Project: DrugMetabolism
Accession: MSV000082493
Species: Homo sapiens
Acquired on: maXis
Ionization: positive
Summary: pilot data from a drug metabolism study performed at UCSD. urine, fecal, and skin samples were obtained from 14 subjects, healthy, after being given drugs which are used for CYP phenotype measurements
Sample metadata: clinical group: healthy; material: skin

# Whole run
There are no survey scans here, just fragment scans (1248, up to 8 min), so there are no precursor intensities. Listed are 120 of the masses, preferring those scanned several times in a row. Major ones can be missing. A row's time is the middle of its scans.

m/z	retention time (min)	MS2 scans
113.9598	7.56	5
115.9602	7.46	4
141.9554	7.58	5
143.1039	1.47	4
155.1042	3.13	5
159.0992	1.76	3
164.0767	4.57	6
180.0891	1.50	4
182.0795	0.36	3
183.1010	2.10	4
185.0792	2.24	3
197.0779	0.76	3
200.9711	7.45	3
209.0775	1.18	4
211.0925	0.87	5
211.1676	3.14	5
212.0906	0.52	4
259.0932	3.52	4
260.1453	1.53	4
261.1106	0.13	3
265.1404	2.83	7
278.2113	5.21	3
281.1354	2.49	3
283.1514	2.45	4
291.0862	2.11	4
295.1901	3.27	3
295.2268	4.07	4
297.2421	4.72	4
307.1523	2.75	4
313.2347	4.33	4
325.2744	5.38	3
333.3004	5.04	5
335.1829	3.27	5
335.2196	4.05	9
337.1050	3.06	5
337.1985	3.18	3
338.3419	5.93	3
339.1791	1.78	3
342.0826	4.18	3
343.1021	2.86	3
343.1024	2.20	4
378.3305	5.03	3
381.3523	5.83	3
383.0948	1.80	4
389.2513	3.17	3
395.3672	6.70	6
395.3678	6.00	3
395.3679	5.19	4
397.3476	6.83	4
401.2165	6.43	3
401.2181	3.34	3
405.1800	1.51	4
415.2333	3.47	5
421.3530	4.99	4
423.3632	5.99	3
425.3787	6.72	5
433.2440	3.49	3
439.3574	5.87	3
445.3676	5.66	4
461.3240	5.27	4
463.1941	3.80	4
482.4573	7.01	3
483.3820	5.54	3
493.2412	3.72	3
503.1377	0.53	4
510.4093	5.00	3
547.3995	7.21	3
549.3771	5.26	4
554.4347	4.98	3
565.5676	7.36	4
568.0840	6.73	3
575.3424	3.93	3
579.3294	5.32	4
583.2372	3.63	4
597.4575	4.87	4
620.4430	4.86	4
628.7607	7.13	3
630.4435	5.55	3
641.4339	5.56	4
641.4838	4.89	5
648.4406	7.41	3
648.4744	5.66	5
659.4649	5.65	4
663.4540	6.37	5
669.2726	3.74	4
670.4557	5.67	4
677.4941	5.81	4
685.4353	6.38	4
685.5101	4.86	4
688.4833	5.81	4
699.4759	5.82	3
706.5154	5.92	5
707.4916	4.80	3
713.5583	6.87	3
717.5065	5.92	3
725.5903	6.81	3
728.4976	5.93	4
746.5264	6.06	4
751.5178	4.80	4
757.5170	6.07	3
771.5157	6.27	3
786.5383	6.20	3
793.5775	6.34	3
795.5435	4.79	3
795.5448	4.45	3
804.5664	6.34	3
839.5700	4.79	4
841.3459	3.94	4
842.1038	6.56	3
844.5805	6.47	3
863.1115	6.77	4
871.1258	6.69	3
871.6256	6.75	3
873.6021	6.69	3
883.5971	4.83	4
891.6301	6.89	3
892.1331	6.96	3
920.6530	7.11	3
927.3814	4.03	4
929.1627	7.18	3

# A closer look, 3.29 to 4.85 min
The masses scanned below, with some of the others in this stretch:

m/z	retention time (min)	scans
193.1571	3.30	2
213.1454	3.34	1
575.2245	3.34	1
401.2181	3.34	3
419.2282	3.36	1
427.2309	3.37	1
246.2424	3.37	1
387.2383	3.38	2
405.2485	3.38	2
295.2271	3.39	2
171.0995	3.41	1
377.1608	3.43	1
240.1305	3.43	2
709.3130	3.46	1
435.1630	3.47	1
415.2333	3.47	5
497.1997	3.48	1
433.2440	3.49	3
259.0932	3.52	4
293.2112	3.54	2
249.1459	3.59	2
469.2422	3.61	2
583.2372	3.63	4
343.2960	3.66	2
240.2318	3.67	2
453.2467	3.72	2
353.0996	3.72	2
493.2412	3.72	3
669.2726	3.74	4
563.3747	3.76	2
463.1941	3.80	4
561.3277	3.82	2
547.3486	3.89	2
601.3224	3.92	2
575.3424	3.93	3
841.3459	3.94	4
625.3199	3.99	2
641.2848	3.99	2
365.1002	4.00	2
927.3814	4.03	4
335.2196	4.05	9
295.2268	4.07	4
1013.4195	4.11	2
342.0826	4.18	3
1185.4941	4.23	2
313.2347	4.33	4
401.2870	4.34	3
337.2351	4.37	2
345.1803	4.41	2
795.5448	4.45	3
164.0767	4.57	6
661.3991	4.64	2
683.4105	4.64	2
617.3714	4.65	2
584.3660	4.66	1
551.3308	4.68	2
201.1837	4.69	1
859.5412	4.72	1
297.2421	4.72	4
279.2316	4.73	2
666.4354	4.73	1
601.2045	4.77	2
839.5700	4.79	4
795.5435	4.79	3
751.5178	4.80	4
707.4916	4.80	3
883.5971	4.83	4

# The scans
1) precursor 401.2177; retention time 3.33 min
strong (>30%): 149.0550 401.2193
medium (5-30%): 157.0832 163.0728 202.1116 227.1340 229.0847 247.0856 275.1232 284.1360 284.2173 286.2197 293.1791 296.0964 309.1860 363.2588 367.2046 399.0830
Tentative composition C20H33O8+. This ion alone may not settle the call. Some main peaks are unassigned, so the spectrum may be mixed.

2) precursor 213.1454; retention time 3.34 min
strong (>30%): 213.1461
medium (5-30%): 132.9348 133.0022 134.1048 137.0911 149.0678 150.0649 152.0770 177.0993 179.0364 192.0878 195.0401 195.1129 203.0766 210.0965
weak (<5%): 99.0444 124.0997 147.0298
Tentative composition C10H22NaO3+. This ion alone may not settle the call.

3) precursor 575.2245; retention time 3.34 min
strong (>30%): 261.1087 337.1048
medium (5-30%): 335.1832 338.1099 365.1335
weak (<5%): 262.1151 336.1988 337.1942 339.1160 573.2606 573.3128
Tentative composition C31H36NaO9+.

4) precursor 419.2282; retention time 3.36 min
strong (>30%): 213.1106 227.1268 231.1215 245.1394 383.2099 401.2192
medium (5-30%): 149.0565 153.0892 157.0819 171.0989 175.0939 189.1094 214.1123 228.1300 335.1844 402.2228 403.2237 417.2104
Tentative composition C20H35O9+.
Annotated peaks: 153.0892 = C9H13O2+; 175.0939 = C8H15O4+; 189.1094 = C9H17O4+; 213.1106 = C11H17O4+; 227.1268 = C12H19O4+; 231.1215 = C11H19O5+; 245.1394 = C12H21O5+; 335.1844 = C19H27O5+; 401.2192 = C20H33O8+ (loss of H2O)

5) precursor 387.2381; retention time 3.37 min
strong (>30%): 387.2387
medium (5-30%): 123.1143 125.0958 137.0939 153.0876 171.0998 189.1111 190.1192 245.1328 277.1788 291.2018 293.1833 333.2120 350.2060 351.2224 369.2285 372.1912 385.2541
The ion is C20H35O7+. This ion alone may not settle the call.

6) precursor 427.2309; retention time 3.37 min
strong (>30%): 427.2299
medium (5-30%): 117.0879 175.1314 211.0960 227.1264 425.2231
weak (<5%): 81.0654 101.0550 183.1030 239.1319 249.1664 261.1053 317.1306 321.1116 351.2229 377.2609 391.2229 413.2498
The ion is C20H36NaO8+. This ion alone may not settle the call.

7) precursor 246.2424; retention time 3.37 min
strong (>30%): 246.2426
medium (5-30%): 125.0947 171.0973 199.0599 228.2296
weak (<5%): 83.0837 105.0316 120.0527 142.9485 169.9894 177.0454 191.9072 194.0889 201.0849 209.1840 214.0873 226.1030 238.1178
Tentative composition C14H32NO2+. A better scan would help confirm this.

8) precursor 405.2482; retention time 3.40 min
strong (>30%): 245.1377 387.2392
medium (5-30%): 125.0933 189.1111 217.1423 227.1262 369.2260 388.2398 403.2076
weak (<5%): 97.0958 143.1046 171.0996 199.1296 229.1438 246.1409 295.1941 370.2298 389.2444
Tentative composition C20H37O8+.
Annotated peaks: 189.1111 = C9H17O4+; 217.1423 = C11H21O4+; 227.1262 = C12H19O4+; 245.1377 = C12H21O5+; 369.2260 = C20H33O6+ (loss of 2 H2O); 387.2392 = C20H35O7+ (loss of H2O)

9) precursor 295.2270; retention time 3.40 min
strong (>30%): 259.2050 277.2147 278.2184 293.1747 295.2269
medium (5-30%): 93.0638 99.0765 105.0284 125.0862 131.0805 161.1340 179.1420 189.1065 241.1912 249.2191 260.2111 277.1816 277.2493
The ion is C18H31O3+.

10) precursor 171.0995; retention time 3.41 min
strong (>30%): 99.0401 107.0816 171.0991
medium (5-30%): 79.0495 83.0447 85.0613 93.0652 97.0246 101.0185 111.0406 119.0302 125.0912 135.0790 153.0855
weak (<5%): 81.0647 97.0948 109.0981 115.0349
The ion is C9H15O3+. A better scan would help confirm this.

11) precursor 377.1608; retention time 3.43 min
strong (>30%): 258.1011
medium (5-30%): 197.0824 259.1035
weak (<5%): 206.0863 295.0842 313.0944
Tentative composition C18H26NaO7+. This ion alone may not settle the call.

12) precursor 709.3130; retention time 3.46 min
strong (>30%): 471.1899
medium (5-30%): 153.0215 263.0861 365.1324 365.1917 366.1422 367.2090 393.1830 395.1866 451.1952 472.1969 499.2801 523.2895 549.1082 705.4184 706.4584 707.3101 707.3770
Unassigned.

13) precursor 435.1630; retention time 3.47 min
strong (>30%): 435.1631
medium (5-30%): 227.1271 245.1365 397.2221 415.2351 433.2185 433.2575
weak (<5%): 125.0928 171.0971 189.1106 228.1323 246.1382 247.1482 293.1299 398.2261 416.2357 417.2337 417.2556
Tentative composition C20H28NaO9+. A better scan would help confirm this.
Annotated peaks: 125.0928 = C6H14NaO+; 171.0971 = C7H16NaO3+; 189.1106 = C9H17O4+; 227.1271 = C12H19O4+; 247.1482 = C19H19+; 435.1631 = C20H28NaO9+ (precursor)

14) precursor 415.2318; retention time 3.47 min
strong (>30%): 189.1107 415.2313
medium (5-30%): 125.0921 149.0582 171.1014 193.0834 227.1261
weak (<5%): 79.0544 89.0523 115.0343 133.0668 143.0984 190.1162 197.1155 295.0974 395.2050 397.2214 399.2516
Tentative composition C21H35O8+.
Annotated peaks: 79.0544 = C6H7+; 149.0582 = C9H9O2+; 171.1014 = C9H15O3+; 189.1107 = C9H17O4+; 193.0834 = C11H13O3+; 197.1155 = C11H17O3+; 227.1261 = C12H19O4+; 397.2214 = C21H33O7+ (loss of H2O); 415.2313 = C21H35O8+ (precursor)

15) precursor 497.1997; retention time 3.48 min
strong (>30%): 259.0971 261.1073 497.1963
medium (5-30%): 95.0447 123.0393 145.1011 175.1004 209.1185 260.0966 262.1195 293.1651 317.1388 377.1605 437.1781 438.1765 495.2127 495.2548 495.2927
Tentative composition C22H34NaO11+. A better scan would help confirm this.
Annotated peaks: 95.0447 = C4H8NaO+; 145.1011 = C11H13+; 209.1185 = C12H17O3+; 259.0971 = C15H15O4+; 261.1073 = C13H18NaO4+; 377.1605 = C20H25O7+; 497.1963 = C22H34NaO11+ (precursor)

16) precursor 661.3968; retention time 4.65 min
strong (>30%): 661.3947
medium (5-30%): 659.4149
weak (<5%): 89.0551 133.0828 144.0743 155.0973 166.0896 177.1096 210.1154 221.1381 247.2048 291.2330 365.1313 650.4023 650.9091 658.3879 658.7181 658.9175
Tentative composition C30H61O15+.

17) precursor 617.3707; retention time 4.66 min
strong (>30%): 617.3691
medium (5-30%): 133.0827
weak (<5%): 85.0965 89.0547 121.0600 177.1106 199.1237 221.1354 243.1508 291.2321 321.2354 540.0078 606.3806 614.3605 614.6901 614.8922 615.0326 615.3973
Tentative composition C28H57O14+. A better scan would help confirm this.

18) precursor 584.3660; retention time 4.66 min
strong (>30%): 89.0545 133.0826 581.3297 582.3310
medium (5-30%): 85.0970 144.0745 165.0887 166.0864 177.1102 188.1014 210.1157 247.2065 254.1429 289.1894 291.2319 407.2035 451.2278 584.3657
Fragments with one fitting formula: 144.0745 C5H10N3O2+.

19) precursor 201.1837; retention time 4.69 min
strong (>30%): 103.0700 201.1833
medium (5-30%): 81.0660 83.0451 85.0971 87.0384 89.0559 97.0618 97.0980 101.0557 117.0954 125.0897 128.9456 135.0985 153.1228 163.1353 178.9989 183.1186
The ion is C12H25O2+. A better scan would help confirm this.

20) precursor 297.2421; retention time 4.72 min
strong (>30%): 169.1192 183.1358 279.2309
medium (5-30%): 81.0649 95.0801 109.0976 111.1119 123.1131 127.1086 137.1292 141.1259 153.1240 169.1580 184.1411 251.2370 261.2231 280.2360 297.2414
The ion is C18H33O3+. A better scan would help confirm this.
Annotated peaks: 141.1259 = C9H17O+; 169.1580 = C11H21O+; 183.1358 = C11H19O2+; 251.2370 = C17H31O+ (loss of CH2O2); 279.2309 = C18H31O2+ (loss of H2O); 297.2414 = C18H33O3+ (precursor)

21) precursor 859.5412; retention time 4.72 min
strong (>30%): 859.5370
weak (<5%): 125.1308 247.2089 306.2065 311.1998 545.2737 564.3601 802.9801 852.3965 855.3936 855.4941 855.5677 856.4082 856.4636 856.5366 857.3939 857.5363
Tentative composition C43H80NaO15+. A better scan would help confirm this.

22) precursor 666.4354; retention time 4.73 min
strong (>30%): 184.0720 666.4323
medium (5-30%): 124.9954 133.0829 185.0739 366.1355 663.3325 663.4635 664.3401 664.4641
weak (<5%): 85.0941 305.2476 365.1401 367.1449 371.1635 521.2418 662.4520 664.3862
Likely formula C33H64NO10P ([M+H]+, ion C33H65NO10P+). Class: Glycerophospholipids. A better scan would help confirm this.
Annotated peaks: 184.0720 = C5H15NO4P+; 666.4323 = C33H65NO10P+ (precursor)

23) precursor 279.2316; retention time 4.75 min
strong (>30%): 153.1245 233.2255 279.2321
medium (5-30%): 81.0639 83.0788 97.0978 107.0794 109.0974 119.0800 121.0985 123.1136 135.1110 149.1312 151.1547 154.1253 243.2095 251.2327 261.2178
The ion is C18H31O2+.

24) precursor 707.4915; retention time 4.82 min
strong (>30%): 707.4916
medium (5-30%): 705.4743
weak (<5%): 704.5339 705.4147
Tentative composition C35H72NaO12+. This ion alone may not settle the call.

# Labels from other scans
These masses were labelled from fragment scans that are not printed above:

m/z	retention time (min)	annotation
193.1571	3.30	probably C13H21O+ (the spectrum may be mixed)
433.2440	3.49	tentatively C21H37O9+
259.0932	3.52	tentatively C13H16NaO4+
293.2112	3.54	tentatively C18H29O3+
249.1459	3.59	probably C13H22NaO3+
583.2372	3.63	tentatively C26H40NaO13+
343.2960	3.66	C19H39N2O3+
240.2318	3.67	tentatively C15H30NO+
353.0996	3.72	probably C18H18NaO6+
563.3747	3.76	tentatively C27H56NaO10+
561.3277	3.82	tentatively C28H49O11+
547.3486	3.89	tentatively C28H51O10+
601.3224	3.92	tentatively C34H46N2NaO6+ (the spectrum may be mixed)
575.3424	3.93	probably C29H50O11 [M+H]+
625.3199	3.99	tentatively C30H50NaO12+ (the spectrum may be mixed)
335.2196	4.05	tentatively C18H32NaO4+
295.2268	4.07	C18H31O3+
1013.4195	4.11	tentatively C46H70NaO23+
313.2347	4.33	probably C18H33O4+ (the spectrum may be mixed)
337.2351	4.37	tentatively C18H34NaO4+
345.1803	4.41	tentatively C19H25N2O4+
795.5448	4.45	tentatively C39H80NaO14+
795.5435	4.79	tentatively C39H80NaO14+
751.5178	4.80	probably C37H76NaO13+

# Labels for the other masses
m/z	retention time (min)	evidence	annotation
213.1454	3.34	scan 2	tentatively C10H22NaO3+
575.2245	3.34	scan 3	tentatively C31H36NaO9+
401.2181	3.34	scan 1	tentatively C20H33O8+ (the spectrum may be mixed)
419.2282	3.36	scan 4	tentatively C20H35O9+
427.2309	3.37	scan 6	probably C20H36NaO8+
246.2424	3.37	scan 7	tentatively C14H32NO2+
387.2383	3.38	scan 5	probably C20H35O7+
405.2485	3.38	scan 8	tentatively C20H37O8+
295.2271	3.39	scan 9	probably C18H31O3+
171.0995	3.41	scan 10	probably C9H15O3+
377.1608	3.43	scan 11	tentatively C18H26NaO7+
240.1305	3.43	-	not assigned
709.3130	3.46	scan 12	not assigned
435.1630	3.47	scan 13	tentatively C20H28NaO9+
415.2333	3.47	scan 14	tentatively C21H35O8+
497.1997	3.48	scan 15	tentatively C22H34NaO11+
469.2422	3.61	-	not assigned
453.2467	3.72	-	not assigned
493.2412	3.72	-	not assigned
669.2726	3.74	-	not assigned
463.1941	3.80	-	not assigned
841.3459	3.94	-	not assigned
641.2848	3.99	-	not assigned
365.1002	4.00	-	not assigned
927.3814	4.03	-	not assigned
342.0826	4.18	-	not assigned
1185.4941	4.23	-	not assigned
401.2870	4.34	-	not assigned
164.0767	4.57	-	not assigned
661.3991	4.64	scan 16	tentatively C30H61O15+, in a PEG-type series, so probably a contaminant
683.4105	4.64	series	likely a PEG-type polymer or detergent, one of a series with steps of C2H4O
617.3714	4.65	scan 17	tentatively C28H57O14+, in a PEG-type series, so probably a contaminant
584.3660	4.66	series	likely a PEG-type polymer or detergent, one of a series with steps of C2H4O
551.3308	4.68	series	likely a PEG-type polymer or detergent, one of a series with steps of C2H4O
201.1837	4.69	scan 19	probably C12H25O2+
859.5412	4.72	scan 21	tentatively C43H80NaO15+, in a PEG-type series, so probably a contaminant
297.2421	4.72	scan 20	probably C18H33O3+
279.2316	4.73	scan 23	probably C18H31O2+
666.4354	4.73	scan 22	probably C33H64NO10P [M+H]+
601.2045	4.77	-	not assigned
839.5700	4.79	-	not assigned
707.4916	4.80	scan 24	tentatively C35H72NaO12+
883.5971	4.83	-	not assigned